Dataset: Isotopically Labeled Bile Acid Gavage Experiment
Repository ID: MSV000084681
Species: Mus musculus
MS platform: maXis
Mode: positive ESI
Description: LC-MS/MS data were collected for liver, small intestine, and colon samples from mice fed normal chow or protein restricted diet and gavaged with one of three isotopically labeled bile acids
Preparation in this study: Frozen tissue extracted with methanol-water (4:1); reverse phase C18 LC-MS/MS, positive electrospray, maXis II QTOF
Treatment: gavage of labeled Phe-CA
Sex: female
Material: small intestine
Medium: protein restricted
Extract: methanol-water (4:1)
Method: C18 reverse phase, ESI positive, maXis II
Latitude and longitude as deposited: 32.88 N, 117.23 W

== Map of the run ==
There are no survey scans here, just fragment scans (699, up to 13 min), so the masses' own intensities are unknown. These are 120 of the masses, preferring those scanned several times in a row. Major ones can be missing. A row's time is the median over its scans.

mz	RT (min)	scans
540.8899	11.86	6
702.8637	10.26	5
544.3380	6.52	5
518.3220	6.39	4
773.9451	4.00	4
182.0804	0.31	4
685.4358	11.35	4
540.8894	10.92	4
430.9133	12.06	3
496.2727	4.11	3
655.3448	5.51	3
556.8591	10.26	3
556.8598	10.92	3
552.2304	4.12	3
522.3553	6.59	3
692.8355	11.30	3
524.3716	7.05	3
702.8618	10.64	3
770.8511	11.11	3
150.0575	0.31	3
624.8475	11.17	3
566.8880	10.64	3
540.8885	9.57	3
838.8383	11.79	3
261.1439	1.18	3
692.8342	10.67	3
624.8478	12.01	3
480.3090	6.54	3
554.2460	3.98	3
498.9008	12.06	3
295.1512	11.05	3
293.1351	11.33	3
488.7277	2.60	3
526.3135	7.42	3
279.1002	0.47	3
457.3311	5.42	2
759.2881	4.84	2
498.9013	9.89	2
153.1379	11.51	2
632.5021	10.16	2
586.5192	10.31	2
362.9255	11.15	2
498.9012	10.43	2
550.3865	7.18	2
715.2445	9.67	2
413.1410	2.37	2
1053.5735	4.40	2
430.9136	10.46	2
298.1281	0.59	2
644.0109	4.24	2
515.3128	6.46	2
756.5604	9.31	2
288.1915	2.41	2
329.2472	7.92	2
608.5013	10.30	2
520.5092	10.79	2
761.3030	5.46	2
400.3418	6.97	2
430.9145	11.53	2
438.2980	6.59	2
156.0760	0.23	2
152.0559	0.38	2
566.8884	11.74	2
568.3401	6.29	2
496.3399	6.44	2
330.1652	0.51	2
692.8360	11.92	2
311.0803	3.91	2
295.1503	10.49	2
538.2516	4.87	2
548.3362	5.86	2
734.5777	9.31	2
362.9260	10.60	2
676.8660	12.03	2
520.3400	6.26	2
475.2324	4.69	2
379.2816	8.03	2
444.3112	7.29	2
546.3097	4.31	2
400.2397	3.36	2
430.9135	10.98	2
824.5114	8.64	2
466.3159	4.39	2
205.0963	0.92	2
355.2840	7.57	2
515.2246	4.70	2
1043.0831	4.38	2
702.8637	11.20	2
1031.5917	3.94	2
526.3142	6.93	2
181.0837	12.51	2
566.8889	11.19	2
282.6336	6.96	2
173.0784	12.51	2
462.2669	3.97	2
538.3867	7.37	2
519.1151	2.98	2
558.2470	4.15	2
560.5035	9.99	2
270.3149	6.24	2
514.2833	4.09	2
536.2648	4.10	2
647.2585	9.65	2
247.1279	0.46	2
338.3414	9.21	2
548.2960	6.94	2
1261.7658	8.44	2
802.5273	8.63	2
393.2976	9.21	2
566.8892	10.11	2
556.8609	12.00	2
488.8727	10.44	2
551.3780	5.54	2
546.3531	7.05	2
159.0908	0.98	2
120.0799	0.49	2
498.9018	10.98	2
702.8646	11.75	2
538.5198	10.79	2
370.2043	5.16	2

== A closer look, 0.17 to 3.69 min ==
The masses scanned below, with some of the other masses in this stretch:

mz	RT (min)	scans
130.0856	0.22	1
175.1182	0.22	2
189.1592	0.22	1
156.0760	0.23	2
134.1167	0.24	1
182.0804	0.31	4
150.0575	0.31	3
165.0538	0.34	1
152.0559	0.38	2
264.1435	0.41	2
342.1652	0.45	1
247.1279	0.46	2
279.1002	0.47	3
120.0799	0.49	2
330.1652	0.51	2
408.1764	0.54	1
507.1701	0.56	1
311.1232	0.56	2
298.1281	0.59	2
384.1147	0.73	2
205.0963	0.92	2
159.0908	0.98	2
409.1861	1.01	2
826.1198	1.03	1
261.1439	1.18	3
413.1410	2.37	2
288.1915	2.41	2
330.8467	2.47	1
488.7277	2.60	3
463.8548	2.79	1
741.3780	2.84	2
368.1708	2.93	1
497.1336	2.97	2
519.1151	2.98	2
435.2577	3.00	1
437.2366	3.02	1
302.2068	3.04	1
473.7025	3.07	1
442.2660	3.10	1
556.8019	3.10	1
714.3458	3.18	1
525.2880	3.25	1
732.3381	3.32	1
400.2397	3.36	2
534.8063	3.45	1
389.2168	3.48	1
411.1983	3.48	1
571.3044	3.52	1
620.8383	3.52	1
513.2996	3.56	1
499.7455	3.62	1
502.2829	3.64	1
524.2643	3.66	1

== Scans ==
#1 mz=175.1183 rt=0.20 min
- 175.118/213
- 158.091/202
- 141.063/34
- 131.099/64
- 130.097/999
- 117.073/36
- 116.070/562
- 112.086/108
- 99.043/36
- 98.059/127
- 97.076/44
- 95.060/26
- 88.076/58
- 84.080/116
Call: Best structure, with high confidence: Arginine, NC(N)=NCCCC(N)C(=O)O (C6H14N4O2, [M+H]+). Likely class: Carboxylic acids and derivatives.
Chance of each structure for C6H14N4O2 [M+H]+:
Arginine, NC(N)=NCCCC(N)C(=O)O (0.90)
other (0.10)
Peak formulas, by exact mass:
84.080 C5H10N+ (loss of CH5N3O2)
88.076 C4H10NO+ (loss of C2H5N3O)
98.059 C5H8NO+ (loss of CH7N3O)
112.086 C5H10N3+ (loss of CH5NO2)
116.070 C5H10NO2+ (loss of CH5N3)
130.097 C5H12N3O+ (loss of CH3NO)
158.091 C6H12N3O2+ (loss of NH3)
175.118 C6H15N4O2+ (precursor)

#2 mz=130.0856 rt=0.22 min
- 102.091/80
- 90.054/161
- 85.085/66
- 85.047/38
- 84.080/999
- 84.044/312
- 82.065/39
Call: Composition C6H12NO2+; not identified further. Likely class: Carboxylic acids and derivatives. Possibly formed in the source.
Peak formulas, by exact mass:
84.044 C4H6NO+ (loss of C2H6O)
84.080 C5H10N+ (loss of CH2O2)
90.054 C3H8NO2+ (loss of C3H4)
102.091 C5H12NO+ (loss of CO)

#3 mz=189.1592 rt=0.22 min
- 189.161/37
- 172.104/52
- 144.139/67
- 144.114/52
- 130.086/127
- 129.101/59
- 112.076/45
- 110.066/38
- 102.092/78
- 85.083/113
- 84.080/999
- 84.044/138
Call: Composition C9H21N2O2+; not identified further. Likely class: Carboxylic acids and derivatives.
Peak formulas, by exact mass:
84.044 C4H6NO+
84.080 C5H10N+
112.076 C6H10NO+
129.101 C6H13N2O+ (loss of C3H8O)
130.086 C6H12NO2+ (loss of C3H9N)

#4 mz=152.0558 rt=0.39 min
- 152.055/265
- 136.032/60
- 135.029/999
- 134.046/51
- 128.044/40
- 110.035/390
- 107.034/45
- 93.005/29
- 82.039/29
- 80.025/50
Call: [M+H]+, C5H5N5O, Nc1nc(=O)c2[nH]cnc2[nH]1, guanine [level 2] The spectrum does not separate it from Isoguanine (Nc1nc(=O)[nH]c2nc[nH]c12). Compound class: Organoheterocyclic compounds / Imidazopyrimidines.
Peak formulas, by exact mass:
110.035 C4H4N3O+ (loss of CH2N2)
134.046 C5H4N5+ (loss of H2O)
135.029 C5H3N4O+ (loss of NH3)
152.055 C5H6N5O+ (precursor)

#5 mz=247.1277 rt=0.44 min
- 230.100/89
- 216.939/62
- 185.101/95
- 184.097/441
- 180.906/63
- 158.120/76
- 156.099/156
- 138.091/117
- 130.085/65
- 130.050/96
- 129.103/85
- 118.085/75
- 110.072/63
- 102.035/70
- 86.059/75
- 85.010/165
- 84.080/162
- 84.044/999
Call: [M+H]+ of C10H18N2O5; best candidate, uncertain: gamma-glutamylvaline, CC(C)C(NC(=O)CCC(N)C(=O)O)C(=O)O. Likely class: Carboxylic acids and derivatives. This scan alone may not settle the call.
Chance of each structure for C10H18N2O5 [M+H]+:
gamma-glutamylvaline, CC(C)C(NC(=O)CCC(N)C(=O)O)C(=O)O (0.65)
2-amino-5-[[(1S)-1-carboxybutyl]amino]-5-oxopentanoic acid, CCCC(NC(=O)CCC(N)C(=O)O)C(=O)O (0.07)
other (0.28)
Peak formulas, by exact mass:
84.044 C4H6NO+
84.080 C5H10N+
86.059 C4H8NO+
118.085 C5H12NO2+
130.050 C5H8NO3+
130.085 C6H12NO2+
138.091 C8H12NO+
230.100 C10H16NO5+ (loss of NH3)

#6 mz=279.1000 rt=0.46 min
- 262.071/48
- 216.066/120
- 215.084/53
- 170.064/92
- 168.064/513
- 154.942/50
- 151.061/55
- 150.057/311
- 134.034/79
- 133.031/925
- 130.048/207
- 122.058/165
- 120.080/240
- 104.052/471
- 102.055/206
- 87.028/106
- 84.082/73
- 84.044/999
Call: Level 3: C10H18N2O5S | [M+H]+ | gamma-Glutamylmethionine or isomer | CSCCC(N=C(O)CCC(N)C(=O)O)C(=O)O. (Carboxylic acids and derivatives).
Peak formulas, by exact mass:
84.044 C4H6NO+
102.055 C4H8NO2+
104.052 C4H10NS+
122.058 C7H8NO+
130.048 C5H8NO3+
133.031 C5H9O2S+
150.057 C5H12NO2S+
168.064 C8H10NO3+

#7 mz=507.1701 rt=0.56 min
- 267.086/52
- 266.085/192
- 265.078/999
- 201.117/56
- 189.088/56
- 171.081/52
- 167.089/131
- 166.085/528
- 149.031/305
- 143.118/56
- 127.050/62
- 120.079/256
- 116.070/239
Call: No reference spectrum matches. No confident formula. Fragments with one fitting formula: 127.050 C5H7N2O2+, 116.070 C5H10NO2+.

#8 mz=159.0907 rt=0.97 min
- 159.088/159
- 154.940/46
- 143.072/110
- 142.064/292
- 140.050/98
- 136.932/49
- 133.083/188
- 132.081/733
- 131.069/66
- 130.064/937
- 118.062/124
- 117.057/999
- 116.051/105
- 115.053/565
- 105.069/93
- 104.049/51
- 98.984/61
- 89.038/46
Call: Ion C10H11N2+, likely [M+H]+ of C10H10N2; structure open. Likely class: Indoles and derivatives.
Chance of each structure for C10H10N2 [M+H]+:
1,2,3,4-tetrahydropyrrolo[2,3-b]indole, c1ccc2c3c([nH]c2c1)NCC3 (0.39)
3-(aziridin-2-yl)-1H-indole, c1ccc2c(C3CN3)c[nH]c2c1 (0.10)
2-(1H-indol-3-yl)ethanimine, N=CCc1c[nH]c2ccccc12 (0.06)
other (0.45)
Peak formulas, by exact mass:
89.038 C7H5+ (loss of C3H6N2)
104.049 C7H6N+ (loss of C3H5N)
105.069 C8H9+ (loss of C2H2N2)
115.053 C9H7+ (loss of CH4N2)
117.057 C8H7N+•
130.064 C9H8N+ (loss of CH3N)
132.081 C9H10N+ (loss of HCN)
142.064 C10H8N+ (loss of NH3)
143.072 C10H9N+•

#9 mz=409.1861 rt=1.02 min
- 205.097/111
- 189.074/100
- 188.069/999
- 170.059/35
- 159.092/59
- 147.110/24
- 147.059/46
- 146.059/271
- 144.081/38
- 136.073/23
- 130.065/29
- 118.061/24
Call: Composition C22H25N4O4+; not identified further. Likely class: Indoles and derivatives.
Peak formulas, by exact mass:
146.059 C9H8NO+
188.069 C11H10NO2+
205.097 C11H13N2O2+

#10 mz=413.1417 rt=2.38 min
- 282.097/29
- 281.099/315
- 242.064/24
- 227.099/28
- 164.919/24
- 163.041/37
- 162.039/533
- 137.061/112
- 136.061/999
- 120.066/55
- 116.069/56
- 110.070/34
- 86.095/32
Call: [M+H]+ of N6-Threonylcarbamoyladenosine (C15H20N6O8); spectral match. CC(O)C(NC(=O)Nc1ncnc2c1ncn2C1OC(CO)C(O)C1O)C(=O)O A positional isomer or stereoisomer could give the same spectrum. Compound class: Nucleosides, nucleotides, and analogues > Purine nucleosides.
Peak formulas, by exact mass:
136.061 C5H6N5+ protonated adenine
282.097 C14H12N5O2+

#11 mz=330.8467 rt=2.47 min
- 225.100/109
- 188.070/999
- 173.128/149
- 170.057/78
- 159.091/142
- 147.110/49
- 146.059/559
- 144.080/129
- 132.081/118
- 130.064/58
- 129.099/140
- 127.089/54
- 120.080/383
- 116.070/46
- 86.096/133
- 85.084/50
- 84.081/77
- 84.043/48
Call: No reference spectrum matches. No confident formula. Fragments with one fitting formula: 130.064 C9H8N+, 120.080 C8H10N+, 86.096 C5H12N+, 84.081 C5H10N+. Commonly read as 120.080 (phenylalanine immonium), though other structures fit.

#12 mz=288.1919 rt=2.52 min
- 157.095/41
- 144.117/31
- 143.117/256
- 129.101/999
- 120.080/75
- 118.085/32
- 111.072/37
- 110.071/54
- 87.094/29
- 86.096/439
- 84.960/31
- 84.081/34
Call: Ion C13H26N3O4+, likely [M+H]+ of C13H25N3O4; structure open.
Chance of each structure for C13H25N3O4 [M+H]+:
Gly-Val-Ile, CCC(C)C(NC(=O)C(NC(=O)CN)C(C)C)C(=O)O (0.06)
Gly-Val-Leu, CC(C)CC(NC(=O)C(NC(=O)CN)C(C)C)C(=O)O (0.04)
other (0.90)
Peak formulas, by exact mass:
86.096 C5H12N+
110.071 C5H8N3+
120.080 C8H10N+
129.101 C6H13N2O+
143.117 C7H15N2O+

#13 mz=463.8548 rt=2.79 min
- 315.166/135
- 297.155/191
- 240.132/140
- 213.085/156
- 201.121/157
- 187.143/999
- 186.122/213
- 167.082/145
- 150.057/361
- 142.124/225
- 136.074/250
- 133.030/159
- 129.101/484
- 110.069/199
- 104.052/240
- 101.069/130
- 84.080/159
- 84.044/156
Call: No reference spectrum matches. No confident formula. Fragments with one fitting formula: 84.080 C5H10N+, 84.044 C4H6NO+. Commonly read as 84.080 (lysine or pipecolate immonium), 84.044 (glutamate or glutamine fragment), though other structures fit.

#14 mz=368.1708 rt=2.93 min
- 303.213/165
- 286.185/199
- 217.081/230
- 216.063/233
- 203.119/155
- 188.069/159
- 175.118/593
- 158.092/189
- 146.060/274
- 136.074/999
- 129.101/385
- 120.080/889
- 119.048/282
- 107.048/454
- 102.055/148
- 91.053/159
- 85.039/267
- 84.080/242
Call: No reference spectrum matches. No confident formula. Fragments with one fitting formula: 120.080 C8H10N+, 91.053 C7H7+, 85.039 C3H5N2O+, 84.080 C5H10N+. Commonly read as 120.080 (phenylalanine immonium), 91.053 (benzyl or tropylium), 84.080 (lysine or pipecolate immonium), though other structures fit.

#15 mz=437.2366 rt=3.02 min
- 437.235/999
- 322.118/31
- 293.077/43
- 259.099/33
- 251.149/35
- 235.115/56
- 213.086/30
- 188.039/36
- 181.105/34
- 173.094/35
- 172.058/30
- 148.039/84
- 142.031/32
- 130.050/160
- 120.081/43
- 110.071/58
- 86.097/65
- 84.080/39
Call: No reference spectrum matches. No confident formula. Fragments with one fitting formula: 130.050 C5H8NO3+, 84.080 C5H10N+. Commonly read as 84.080 (lysine or pipecolate immonium), though other structures fit.

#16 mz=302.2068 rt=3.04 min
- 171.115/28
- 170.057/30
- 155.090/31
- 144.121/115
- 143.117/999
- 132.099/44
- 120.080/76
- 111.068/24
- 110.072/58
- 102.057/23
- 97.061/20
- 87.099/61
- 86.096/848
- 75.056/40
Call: Ion C14H28N3O4+, likely [M+H]+ of C14H27N3O4; structure open.
Chance of each structure for C14H27N3O4 [M+H]+:
Gly-Ile-Ile, CCC(C)C(NC(=O)C(NC(=O)CN)C(C)CC)C(=O)O (0.17)
Gly-Leu-Ile, CCC(C)C(NC(=O)C(CC(C)C)NC(=O)CN)C(=O)O (0.05)
Gly-Ile-Leu, CCC(C)C(NC(=O)CN)C(=O)NC(CC(C)C)C(=O)O (0.04)
other (0.74)
Peak formulas, by exact mass:
86.096 C5H12N+
120.080 C8H10N+
143.117 C7H15N2O+

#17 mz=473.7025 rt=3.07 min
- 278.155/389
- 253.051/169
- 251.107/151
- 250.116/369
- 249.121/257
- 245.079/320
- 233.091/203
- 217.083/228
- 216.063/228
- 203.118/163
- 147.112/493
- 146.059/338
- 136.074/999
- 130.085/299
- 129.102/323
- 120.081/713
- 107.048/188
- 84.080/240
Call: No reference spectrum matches. No confident formula. Fragments with one fitting formula: 147.112 C6H15N2O2+, 129.102 C6H13N2O+, 84.080 C5H10N+. Commonly read as 84.080 (lysine or pipecolate immonium), though other structures fit.

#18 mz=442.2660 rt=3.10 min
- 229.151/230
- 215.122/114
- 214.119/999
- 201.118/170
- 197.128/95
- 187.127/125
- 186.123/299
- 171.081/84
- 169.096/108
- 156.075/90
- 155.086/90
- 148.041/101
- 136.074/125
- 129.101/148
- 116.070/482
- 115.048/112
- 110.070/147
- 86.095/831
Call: Ion C20H36N5O6+, likely [M+H]+ of C20H35N5O6; structure open.
Peak formulas, by exact mass:
86.095 C5H12N+
110.070 C5H8N3+
116.070 C5H10NO2+
129.101 C6H13N2O+
136.074 C8H10NO+
155.086 C12H11+
169.096 C8H13N2O2+
186.123 C8H16N3O2+
197.128 C10H17N2O2+

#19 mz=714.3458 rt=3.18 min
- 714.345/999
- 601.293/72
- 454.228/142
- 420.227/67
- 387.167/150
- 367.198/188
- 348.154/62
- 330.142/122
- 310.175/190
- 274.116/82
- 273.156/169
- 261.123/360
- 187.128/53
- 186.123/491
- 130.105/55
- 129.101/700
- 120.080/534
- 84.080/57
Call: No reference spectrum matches. No confident formula. Fragments with one fitting formula: 129.101 C6H13N2O+, 120.080 C8H10N+, 84.080 C5H10N+. Commonly read as 120.080 (phenylalanine immonium), though other structures fit.

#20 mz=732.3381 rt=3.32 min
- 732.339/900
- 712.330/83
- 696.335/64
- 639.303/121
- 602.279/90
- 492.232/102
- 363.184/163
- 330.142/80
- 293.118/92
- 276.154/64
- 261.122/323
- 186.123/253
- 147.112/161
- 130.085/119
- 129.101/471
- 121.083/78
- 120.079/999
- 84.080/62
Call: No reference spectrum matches. No confident formula. Fragments with one fitting formula: 147.112 C6H15N2O2+, 130.085 C6H12NO2+, 120.079 C8H10N+, 84.080 C5H10N+. Commonly read as 120.079 (phenylalanine immonium), though other structures fit.

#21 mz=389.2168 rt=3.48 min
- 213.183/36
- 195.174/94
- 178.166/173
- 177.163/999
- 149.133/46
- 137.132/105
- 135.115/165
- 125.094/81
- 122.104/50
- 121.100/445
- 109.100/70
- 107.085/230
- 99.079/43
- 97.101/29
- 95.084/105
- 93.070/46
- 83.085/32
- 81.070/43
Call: Ion C19H33O8+, likely [M+H]+ of C19H32O8; structure open.
Peak formulas, by exact mass:
81.070 C6H9+
93.070 C7H9+
95.084 C7H11+
99.079 C6H11O+
107.085 C8H11+
109.100 C8H13+
121.100 C9H13+
125.094 C8H13O+
135.115 C10H15+
137.132 C10H17+
177.163 C13H21+
195.174 C13H23O+

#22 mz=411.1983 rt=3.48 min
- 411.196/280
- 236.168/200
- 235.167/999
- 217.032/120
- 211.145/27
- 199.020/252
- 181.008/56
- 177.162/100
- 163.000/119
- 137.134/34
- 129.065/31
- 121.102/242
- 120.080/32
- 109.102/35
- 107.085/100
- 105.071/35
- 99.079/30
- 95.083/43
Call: Elutes with scan 21, and the two masses fit one molecule, C19H32O8, as [M+H]+ there and [M+Na]+ here. So this ion is probably C19H32NaO8+.

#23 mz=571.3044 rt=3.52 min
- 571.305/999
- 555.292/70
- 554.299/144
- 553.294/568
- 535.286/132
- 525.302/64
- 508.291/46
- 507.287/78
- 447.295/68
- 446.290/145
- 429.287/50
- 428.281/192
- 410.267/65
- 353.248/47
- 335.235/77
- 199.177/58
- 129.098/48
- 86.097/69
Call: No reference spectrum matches. No confident formula. Losses from the precursor: CH2O2 + H2O to 507.287.

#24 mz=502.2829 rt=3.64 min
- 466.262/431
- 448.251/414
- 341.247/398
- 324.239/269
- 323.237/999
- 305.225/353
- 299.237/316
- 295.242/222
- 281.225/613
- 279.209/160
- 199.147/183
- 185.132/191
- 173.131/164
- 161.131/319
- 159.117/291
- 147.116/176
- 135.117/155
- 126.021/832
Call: Ion C25H44NO7S+, likely [M+H]+ of C25H43NO7S; structure open. Likely class: Steroids and steroid derivatives.
Chance of each structure for C25H43NO7S [M+H]+:
CC(CC(=O)NCCS(=O)(=O)O)C1CCC2C3C(O)C(O)C4CC(O)CCC4(C)C3CCC12C (in silico) (0.21)
CC12CCC(O)CC1CC(O)C1C2CC(O)C2(C)C(CCCC(=O)NCCS(=O)(=O)O)CCC12 (0.05)
CC(CC(=O)NCCS(=O)(=O)O)C1CCC2C3C(O)CC4CC(O)CCC4(C)C3CC(O)C12C (0.03)
other (0.71)
Peak formulas, by exact mass:
126.021 C2H8NO3S+
135.117 C10H15+
147.116 C11H15+
161.131 C12H17+
173.131 C13H17+
185.132 C14H17+
199.147 C15H19+
299.237 C18H35OS+
305.225 C23H29+
323.237 C20H35OS+
341.247 C23H33O2+

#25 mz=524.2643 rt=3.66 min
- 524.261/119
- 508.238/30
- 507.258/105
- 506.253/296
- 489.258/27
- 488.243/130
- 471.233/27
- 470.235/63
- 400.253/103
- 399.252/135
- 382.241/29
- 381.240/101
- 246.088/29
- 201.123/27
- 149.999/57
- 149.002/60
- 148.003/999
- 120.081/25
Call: Elutes with scan 24, and together they fit one molecule, C25H43NO7S, as [M+H]+ there and [M+Na]+ here. That would make the ion C25H43NNaO7S+.
Peak formulas, by exact mass:
149.002 C6H6NaOS+
381.240 C20H38NaO3S+
399.252 C20H40NaO4S+
506.253 C25H41NNaO6S+ (loss of H2O)
524.261 C25H43NNaO7S+ (precursor)

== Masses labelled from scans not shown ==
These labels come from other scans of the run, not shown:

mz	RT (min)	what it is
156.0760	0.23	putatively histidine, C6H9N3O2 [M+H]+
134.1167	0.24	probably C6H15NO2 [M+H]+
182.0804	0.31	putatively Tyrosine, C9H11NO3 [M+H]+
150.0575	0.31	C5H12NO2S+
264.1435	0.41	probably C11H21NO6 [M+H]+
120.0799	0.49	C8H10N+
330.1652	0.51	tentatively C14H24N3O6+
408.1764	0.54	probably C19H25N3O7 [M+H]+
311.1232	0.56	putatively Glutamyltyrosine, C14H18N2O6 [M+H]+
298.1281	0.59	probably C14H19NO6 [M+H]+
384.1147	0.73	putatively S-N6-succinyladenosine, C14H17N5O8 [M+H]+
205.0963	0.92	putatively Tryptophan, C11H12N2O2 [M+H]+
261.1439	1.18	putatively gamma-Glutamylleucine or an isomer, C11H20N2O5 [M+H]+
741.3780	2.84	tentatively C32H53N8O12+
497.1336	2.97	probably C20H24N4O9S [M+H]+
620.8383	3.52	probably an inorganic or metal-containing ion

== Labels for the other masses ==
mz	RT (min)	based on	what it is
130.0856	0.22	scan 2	C6H12NO2+
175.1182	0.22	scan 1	Arginine, C6H14N4O2 [M+H]+
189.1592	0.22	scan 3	C9H21N2O2+
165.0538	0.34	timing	probably [M+H-NH3]+ of the molecule that gives 182.0804 (putatively Tyrosine)
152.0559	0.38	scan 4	putatively guanine or an isomer, C5H5N5O [M+H]+
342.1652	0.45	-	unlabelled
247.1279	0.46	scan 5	tentatively gamma-glutamylvaline, C10H18N2O5 [M+H]+
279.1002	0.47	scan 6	tentatively gamma-Glutamylmethionine or an isomer, C10H18N2O5S [M+H]+
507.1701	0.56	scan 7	unlabelled
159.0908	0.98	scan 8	probably C10H10N2 [M+H]+
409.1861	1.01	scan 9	C22H25N4O4+
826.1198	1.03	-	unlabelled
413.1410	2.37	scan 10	putatively N6-Threonylcarbamoyladenosine, C15H20N6O8 [M+H]+
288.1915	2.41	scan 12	probably C13H25N3O4 [M+H]+
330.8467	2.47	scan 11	unlabelled
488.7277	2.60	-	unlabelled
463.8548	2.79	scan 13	unlabelled
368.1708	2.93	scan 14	unlabelled
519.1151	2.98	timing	probably [M+Na]+ of the molecule that gives 497.1336 (C20H24N4O9S)
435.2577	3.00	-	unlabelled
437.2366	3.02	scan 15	unlabelled
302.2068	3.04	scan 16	probably C14H27N3O4 [M+H]+
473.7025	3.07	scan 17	unlabelled
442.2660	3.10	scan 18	probably C20H35N5O6 [M+H]+
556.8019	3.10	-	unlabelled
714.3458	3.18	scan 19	unlabelled
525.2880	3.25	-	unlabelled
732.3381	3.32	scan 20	unlabelled
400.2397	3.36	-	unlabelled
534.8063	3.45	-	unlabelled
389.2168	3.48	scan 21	probably C19H32O8 [M+H]+
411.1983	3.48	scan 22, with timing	probably [M+Na]+ of the molecule that gives 389.2168 (C19H32O8)
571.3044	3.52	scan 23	unlabelled
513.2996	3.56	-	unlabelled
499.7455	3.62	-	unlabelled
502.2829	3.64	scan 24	probably C25H43NO7S [M+H]+
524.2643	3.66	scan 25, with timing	probably [M+Na]+ of the molecule that gives 502.2829 (C25H43NO7S)

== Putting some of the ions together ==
- At 0.31 min, 2 masses probably come from one molecule, putatively Tyrosine (C9H11NO3): 182.0804 [M+H]+ and 165.0538 [M+H-NH3]+.
- At 2.97 min, 2 masses probably come from one molecule, C20H24N4O9S: 497.1336 [M+H]+ and 519.1151 [M+Na]+.
- At 3.48 min, 2 masses probably come from one molecule, C19H32O8: 389.2168 [M+H]+ and 411.1983 [M+Na]+.
- At 3.64 min, 2 masses probably come from one molecule, C25H43NO7S: 502.2829 [M+H]+ and 524.2643 [M+Na]+.